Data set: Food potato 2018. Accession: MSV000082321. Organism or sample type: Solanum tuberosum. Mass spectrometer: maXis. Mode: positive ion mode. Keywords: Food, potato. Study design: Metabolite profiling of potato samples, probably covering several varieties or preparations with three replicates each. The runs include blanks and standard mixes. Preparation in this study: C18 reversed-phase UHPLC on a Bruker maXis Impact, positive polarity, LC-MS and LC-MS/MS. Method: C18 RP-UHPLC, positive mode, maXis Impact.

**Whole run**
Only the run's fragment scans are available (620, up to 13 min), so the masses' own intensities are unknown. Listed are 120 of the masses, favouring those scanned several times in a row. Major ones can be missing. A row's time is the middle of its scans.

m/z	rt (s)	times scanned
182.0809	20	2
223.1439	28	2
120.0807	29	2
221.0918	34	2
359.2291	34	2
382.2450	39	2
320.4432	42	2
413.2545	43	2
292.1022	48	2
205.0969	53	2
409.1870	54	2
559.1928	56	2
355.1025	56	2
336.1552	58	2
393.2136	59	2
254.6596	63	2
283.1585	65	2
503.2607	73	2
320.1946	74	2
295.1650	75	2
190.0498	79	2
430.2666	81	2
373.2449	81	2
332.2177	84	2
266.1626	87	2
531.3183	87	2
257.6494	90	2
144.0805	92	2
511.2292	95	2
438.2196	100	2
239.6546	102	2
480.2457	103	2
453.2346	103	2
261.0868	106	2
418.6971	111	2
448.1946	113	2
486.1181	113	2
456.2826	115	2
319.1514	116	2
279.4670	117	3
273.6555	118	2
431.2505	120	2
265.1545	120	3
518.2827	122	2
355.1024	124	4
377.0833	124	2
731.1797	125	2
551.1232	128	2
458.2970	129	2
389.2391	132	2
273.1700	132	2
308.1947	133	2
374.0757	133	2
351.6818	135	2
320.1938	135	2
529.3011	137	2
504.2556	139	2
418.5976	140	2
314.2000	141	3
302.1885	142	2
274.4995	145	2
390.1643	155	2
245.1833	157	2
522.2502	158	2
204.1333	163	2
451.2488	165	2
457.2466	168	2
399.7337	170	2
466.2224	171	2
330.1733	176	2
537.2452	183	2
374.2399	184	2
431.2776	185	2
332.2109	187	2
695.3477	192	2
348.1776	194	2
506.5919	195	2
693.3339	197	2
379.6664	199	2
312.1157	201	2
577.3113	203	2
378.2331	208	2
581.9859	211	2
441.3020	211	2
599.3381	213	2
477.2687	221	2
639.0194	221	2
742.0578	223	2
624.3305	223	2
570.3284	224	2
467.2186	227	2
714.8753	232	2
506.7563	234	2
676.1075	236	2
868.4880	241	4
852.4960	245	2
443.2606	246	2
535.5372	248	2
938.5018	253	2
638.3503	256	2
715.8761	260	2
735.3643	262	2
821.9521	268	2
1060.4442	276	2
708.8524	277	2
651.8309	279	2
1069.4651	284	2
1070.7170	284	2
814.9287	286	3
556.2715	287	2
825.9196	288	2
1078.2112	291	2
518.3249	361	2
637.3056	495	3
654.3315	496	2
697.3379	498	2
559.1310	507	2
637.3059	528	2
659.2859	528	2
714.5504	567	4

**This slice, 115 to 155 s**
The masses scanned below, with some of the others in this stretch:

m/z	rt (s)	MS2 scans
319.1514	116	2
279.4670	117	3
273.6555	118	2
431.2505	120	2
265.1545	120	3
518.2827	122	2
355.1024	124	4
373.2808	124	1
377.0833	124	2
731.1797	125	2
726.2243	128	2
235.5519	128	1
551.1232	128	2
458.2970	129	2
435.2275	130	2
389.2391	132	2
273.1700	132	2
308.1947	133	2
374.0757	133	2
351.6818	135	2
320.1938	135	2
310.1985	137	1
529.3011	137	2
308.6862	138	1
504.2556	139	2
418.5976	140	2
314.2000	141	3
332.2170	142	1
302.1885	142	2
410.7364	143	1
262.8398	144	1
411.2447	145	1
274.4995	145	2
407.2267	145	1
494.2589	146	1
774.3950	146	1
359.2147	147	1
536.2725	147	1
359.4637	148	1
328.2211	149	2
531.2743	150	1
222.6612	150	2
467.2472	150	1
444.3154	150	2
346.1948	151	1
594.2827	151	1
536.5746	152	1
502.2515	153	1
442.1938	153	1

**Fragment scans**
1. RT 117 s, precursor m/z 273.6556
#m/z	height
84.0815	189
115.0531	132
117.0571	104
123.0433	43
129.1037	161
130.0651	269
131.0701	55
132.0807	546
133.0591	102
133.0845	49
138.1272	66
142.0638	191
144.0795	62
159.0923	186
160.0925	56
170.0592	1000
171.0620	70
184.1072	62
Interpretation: No formula scored well. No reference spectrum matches.

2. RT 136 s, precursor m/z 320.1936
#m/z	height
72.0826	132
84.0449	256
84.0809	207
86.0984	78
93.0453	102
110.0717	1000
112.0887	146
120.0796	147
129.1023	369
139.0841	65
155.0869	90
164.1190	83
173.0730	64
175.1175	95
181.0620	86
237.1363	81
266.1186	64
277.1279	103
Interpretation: Tentative composition C15H27N3NaO3+. This ion alone may not settle the call.
Annotated peaks:
- 84.0449 = C4H6NO+
- 84.0809 = C5H10N+
- 93.0453 = C5H5N2+
- 110.0717 = C5H8N3+
- 139.0841 = C5H12N2NaO+
- 164.1190 = C9H14N3+

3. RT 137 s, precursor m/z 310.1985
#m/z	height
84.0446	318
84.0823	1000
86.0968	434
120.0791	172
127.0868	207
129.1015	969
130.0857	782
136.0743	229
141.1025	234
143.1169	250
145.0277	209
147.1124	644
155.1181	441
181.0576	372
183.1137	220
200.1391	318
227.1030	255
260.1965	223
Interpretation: Fragments with one fitting formula: 147.1124 C6H15N2O2+, 86.0968 C5H12N+, 84.0446 C4H6NO+. Possible markers: 86.0968 (leucine or isoleucine immonium), 84.0446 (glutamate or glutamine fragment). No formula scored well. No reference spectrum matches.

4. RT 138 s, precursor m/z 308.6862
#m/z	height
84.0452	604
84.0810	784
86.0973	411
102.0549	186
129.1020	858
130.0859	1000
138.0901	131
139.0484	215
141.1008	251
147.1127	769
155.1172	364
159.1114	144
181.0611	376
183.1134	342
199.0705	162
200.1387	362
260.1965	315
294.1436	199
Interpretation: Fragments with one fitting formula: 102.0549 C4H8NO2+, 86.0973 C5H12N+, 84.0810 C5H10N+, 84.0452 C4H6NO+. Possible markers: 86.0973 (leucine or isoleucine immonium), 84.0810 (lysine or pipecolate immonium), 84.0452 (glutamate or glutamine fragment). No formula scored well. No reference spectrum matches.

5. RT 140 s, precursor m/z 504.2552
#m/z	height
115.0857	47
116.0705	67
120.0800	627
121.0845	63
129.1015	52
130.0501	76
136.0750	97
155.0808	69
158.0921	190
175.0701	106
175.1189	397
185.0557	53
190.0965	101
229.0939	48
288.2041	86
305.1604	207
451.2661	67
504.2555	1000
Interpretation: Ion C23H34N7O6+, likely [M+H]+ of C23H33N7O6; structure open.
Annotated peaks:
- 115.0857 = C5H11N2O+
- 116.0705 = C5H10NO2+
- 130.0501 = C5H8NO3+
- 155.0808 = C7H11N2O2+
- 158.0921 = C6H12N3O2+
- 175.1189 = C6H15N4O2+
- 185.0557 = C7H9N2O4+
- 190.0965 = C10H12N3O+
- 229.0939 = C8H13N4O4+
- 305.1604 = C15H21N4O3+
- 504.2555 = precursor
Chance of each structure for C23H33N7O6 [M+H]+:
- CC(NC(=O)C1CCC(=O)N1)C(=O)NC(Cc1ccccc1)C(=O)NC(CCCNC(=N)N)C(=O)O (in silico) (22%)
- other (78%)

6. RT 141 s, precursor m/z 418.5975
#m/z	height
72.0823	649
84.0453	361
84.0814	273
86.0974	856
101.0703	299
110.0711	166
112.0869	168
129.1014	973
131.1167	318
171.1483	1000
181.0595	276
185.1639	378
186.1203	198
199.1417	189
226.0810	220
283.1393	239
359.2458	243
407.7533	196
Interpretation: Fragments with one fitting formula: 101.0703 C4H9N2O+, 86.0974 C5H12N+, 84.0814 C5H10N+, 84.0453 C4H6NO+. Possible markers: 86.0974 (leucine or isoleucine immonium), 84.0814 (lysine or pipecolate immonium), 84.0453 (glutamate or glutamine fragment). No formula scored well. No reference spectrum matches.

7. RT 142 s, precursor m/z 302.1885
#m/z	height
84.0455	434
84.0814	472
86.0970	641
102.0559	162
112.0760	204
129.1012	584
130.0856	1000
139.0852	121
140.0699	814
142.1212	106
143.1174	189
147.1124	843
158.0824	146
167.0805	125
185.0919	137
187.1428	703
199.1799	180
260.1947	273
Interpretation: Fragments with one fitting formula: 147.1124 C6H15N2O2+, 112.0760 C6H10NO+, 102.0559 C4H8NO2+, 86.0970 C5H12N+, 84.0814 C5H10N+. Possible markers: 86.0970 (leucine or isoleucine immonium), 84.0814 (lysine or pipecolate immonium). No formula scored well. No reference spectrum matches.

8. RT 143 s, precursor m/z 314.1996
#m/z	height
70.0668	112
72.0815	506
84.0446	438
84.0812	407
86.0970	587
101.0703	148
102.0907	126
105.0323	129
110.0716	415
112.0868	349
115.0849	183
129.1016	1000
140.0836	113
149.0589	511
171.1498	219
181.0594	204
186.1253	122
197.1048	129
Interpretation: Fragments with one fitting formula: 171.1498 C9H19N2O+, 101.0703 C4H9N2O+, 86.0970 C5H12N+, 84.0812 C5H10N+, 84.0446 C4H6NO+, 72.0815 C4H10N+. Possible markers: 86.0970 (leucine or isoleucine immonium), 84.0812 (lysine or pipecolate immonium), 84.0446 (glutamate or glutamine fragment). No formula scored well. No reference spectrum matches.

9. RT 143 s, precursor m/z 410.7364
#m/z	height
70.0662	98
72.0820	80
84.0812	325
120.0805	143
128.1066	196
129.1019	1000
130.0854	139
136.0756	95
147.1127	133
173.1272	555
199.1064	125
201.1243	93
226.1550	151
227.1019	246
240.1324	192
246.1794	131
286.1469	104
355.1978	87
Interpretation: Fragments with one fitting formula: 147.1127 C6H15N2O2+, 84.0812 C5H10N+, 70.0662 C4H8N+. Possible markers: 84.0812 (lysine or pipecolate immonium). No formula scored well. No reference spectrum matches.

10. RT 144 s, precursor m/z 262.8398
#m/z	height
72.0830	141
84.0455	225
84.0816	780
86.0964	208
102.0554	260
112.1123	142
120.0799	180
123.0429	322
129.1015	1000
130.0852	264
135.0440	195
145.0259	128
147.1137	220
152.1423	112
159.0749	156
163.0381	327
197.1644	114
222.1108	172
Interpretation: No formula scored well. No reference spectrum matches.

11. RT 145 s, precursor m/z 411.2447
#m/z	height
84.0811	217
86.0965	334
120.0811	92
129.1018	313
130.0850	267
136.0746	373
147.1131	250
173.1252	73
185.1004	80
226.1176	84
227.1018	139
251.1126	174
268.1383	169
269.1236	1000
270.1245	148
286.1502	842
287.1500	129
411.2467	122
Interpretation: Fragments with one fitting formula: 86.0965 C5H12N+, 84.0811 C5H10N+. Possible markers: 86.0965 (leucine or isoleucine immonium), 84.0811 (lysine or pipecolate immonium). No formula scored well. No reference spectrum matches.

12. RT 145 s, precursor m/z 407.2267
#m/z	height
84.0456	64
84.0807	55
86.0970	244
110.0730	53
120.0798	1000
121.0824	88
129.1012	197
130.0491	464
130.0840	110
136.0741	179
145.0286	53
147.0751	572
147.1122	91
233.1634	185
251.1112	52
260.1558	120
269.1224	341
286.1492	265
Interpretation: Tentatively Phe-Leu-Gln, CC(C)CC(NC(=O)C(N)Cc1ccccc1)C(=O)NC(CCC(N)=O)C(=O)O or a related isomer (C20H30N4O5, [M+H]+).
Annotated peaks:
- 84.0807 = C5H10N+
- 86.0970 = C5H12N+
- 130.0491 = C5H8NO3+
- 145.0286 = C9H5O2+
- 147.1122 = C6H15N2O2+
- 233.1634 = C14H21N2O+
Chance of each structure for C20H30N4O5 [M+H]+:
- Phe-Leu-Gln, CC(C)CC(NC(=O)C(N)Cc1ccccc1)C(=O)NC(CCC(N)=O)C(=O)O (41%)
- Phe-Ile-Gln, CCC(C)C(NC(=O)C(N)Cc1ccccc1)C(=O)NC(CCC(N)=O)C(=O)O (8%)
- other (51%)

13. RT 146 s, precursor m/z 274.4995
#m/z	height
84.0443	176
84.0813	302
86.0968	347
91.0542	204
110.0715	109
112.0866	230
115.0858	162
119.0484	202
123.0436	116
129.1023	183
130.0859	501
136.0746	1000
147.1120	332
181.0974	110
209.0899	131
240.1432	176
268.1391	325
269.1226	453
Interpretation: No formula scored well. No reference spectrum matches.

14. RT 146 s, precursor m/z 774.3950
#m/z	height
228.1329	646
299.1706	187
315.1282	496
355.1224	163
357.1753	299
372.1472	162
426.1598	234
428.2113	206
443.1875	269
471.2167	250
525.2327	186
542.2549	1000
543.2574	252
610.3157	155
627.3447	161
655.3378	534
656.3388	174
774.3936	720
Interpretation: Ion C32H56N9O13+, likely [M+H]+ of C32H55N9O13; structure open.

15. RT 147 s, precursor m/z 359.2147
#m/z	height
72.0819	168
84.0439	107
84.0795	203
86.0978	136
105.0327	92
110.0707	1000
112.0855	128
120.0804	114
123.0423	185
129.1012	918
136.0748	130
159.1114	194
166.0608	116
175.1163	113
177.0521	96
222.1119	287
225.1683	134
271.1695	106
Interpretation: Fragments with one fitting formula: 110.0707 C5H8N3+, 84.0439 C4H6NO+. Possible markers: 110.0707 (histidine immonium). No formula scored well. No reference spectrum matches.

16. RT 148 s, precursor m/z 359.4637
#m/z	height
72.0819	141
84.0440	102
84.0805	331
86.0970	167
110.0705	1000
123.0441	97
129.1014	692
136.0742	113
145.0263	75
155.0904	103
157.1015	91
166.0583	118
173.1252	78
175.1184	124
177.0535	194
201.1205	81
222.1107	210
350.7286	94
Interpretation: Fragments with one fitting formula: 157.1015 C12H13+, 110.0705 C5H8N3+, 86.0970 C5H12N+, 84.0805 C5H10N+, 84.0440 C4H6NO+. Possible markers: 110.0705 (histidine immonium), 86.0970 (leucine or isoleucine immonium), 84.0805 (lysine or pipecolate immonium). No formula scored well. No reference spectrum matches.

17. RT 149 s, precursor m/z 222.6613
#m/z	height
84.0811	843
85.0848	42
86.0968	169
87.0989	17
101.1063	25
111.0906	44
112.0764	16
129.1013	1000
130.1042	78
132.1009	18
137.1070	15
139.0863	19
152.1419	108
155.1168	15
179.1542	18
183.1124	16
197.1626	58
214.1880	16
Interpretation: No formula scored well. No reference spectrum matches.

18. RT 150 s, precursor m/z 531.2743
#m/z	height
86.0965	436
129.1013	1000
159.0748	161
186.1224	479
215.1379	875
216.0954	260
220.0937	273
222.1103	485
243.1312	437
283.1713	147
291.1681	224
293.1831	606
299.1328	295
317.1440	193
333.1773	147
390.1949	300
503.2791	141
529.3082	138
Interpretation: Losses from the precursor: CO to 503.2791. Fragments with one fitting formula: 86.0965 C5H12N+. Possible markers: 86.0965 (leucine or isoleucine immonium). No formula scored well. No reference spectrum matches.

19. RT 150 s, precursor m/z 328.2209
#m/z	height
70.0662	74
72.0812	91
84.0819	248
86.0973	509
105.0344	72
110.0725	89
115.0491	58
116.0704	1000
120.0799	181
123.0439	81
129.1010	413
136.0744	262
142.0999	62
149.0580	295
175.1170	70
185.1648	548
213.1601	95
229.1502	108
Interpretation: Fragments with one fitting formula: 116.0704 C5H10NO2+, 115.0491 C4H7N2O2+, 86.0973 C5H12N+, 72.0812 C4H10N+, 70.0662 C4H8N+. Possible markers: 86.0973 (leucine or isoleucine immonium). No formula scored well. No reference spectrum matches.

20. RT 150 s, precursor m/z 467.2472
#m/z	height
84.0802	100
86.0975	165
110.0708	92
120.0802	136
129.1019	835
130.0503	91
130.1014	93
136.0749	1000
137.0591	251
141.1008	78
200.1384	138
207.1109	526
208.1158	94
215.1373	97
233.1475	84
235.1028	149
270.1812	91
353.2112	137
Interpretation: Tentative composition C22H35N4O7+. This scan alone may not settle the call.
Annotated peaks:
- 84.0802 = C5H10N+
- 86.0975 = C5H12N+
- 110.0708 = C5H8N3+
- 130.0503 = C5H8NO3+
- 137.0591 = C8H9O2+
- 200.1384 = C9H18N3O2+
- 235.1028 = C7H15N4O5+
- 270.1812 = C13H24N3O3+
- 353.2112 = C21H27N3O2+•

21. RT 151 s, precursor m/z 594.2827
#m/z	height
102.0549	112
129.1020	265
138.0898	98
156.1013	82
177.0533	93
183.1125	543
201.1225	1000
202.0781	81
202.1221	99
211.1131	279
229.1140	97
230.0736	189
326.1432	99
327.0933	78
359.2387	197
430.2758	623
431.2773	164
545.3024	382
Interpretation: Fragments with one fitting formula: 102.0549 C4H8NO2+. No formula scored well. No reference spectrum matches.

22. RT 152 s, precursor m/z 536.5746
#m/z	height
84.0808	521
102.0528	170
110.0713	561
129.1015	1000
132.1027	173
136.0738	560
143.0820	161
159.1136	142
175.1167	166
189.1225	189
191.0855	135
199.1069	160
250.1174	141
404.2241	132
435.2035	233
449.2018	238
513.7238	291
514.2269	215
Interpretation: Fragments with one fitting formula: 132.1027 C6H14NO2+, 84.0808 C5H10N+. Possible markers: 84.0808 (lysine or pipecolate immonium). No formula scored well. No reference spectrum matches.

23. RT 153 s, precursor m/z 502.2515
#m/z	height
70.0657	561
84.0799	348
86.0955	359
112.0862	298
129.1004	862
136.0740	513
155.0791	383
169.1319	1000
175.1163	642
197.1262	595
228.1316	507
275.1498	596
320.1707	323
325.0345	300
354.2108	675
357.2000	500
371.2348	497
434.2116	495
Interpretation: Fragments with one fitting formula: 112.0862 C5H10N3+, 86.0955 C5H12N+, 84.0799 C5H10N+, 70.0657 C4H8N+. Possible markers: 86.0955 (leucine or isoleucine immonium), 84.0799 (lysine or pipecolate immonium), 70.0657 (proline immonium). No formula scored well. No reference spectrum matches.

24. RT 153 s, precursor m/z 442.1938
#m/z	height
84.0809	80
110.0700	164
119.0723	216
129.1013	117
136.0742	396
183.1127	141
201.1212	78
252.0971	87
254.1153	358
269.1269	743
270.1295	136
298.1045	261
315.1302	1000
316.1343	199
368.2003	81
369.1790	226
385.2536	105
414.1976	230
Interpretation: Ion C23H28N3O6+, likely [M+H]+ of C23H27N3O6; structure open.

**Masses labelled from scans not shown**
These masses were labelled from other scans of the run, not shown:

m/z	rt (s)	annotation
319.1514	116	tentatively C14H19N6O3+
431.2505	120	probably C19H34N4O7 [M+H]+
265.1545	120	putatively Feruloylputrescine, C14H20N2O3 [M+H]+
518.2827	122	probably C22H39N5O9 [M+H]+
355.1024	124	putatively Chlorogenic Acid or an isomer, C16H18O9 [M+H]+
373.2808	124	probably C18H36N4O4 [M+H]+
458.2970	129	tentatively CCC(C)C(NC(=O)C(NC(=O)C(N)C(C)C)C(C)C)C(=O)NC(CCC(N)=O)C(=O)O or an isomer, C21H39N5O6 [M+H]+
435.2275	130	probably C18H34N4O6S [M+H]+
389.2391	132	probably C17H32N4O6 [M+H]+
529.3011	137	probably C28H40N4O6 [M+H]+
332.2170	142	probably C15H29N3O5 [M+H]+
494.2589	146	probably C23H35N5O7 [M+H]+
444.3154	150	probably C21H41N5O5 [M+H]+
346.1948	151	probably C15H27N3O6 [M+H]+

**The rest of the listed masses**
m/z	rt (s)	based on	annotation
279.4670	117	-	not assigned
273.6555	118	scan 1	not assigned
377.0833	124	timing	probably [M+Na]+ of the molecule that gives 355.1024 (putatively Chlorogenic Acid or an isomer)
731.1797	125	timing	probably [2M+Na]+ of the molecule that gives 355.1024 (putatively Chlorogenic Acid or an isomer)
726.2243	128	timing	probably [2M+NH4]+ of the molecule that gives 355.1024 (putatively Chlorogenic Acid or an isomer)
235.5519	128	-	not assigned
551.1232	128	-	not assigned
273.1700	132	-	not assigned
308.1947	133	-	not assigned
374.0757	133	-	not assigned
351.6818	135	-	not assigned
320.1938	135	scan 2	tentatively C15H27N3NaO3+
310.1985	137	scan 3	not assigned
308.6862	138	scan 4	not assigned
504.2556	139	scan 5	probably C23H33N7O6 [M+H]+
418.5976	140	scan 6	not assigned
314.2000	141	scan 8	not assigned
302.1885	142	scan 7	not assigned
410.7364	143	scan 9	not assigned
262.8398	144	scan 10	not assigned
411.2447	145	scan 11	not assigned
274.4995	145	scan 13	not assigned
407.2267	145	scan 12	tentatively Phe-Leu-Gln or an isomer, C20H30N4O5 [M+H]+
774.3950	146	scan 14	probably C32H55N9O13 [M+H]+
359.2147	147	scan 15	not assigned
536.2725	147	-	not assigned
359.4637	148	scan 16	not assigned
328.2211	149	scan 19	not assigned
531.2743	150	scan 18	not assigned
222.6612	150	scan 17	not assigned
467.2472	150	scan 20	tentatively C22H35N4O7+
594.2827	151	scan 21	not assigned
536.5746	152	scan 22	not assigned
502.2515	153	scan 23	not assigned
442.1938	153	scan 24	probably C23H27N3O6 [M+H]+

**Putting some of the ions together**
- At 124 s, 4 masses probably come from one molecule, putatively Chlorogenic Acid or an isomer (C16H18O9): 355.1024 [M+H]+, 377.0833 [M+Na]+, 731.1797 [2M+Na]+ and 726.2243 [2M+NH4]+.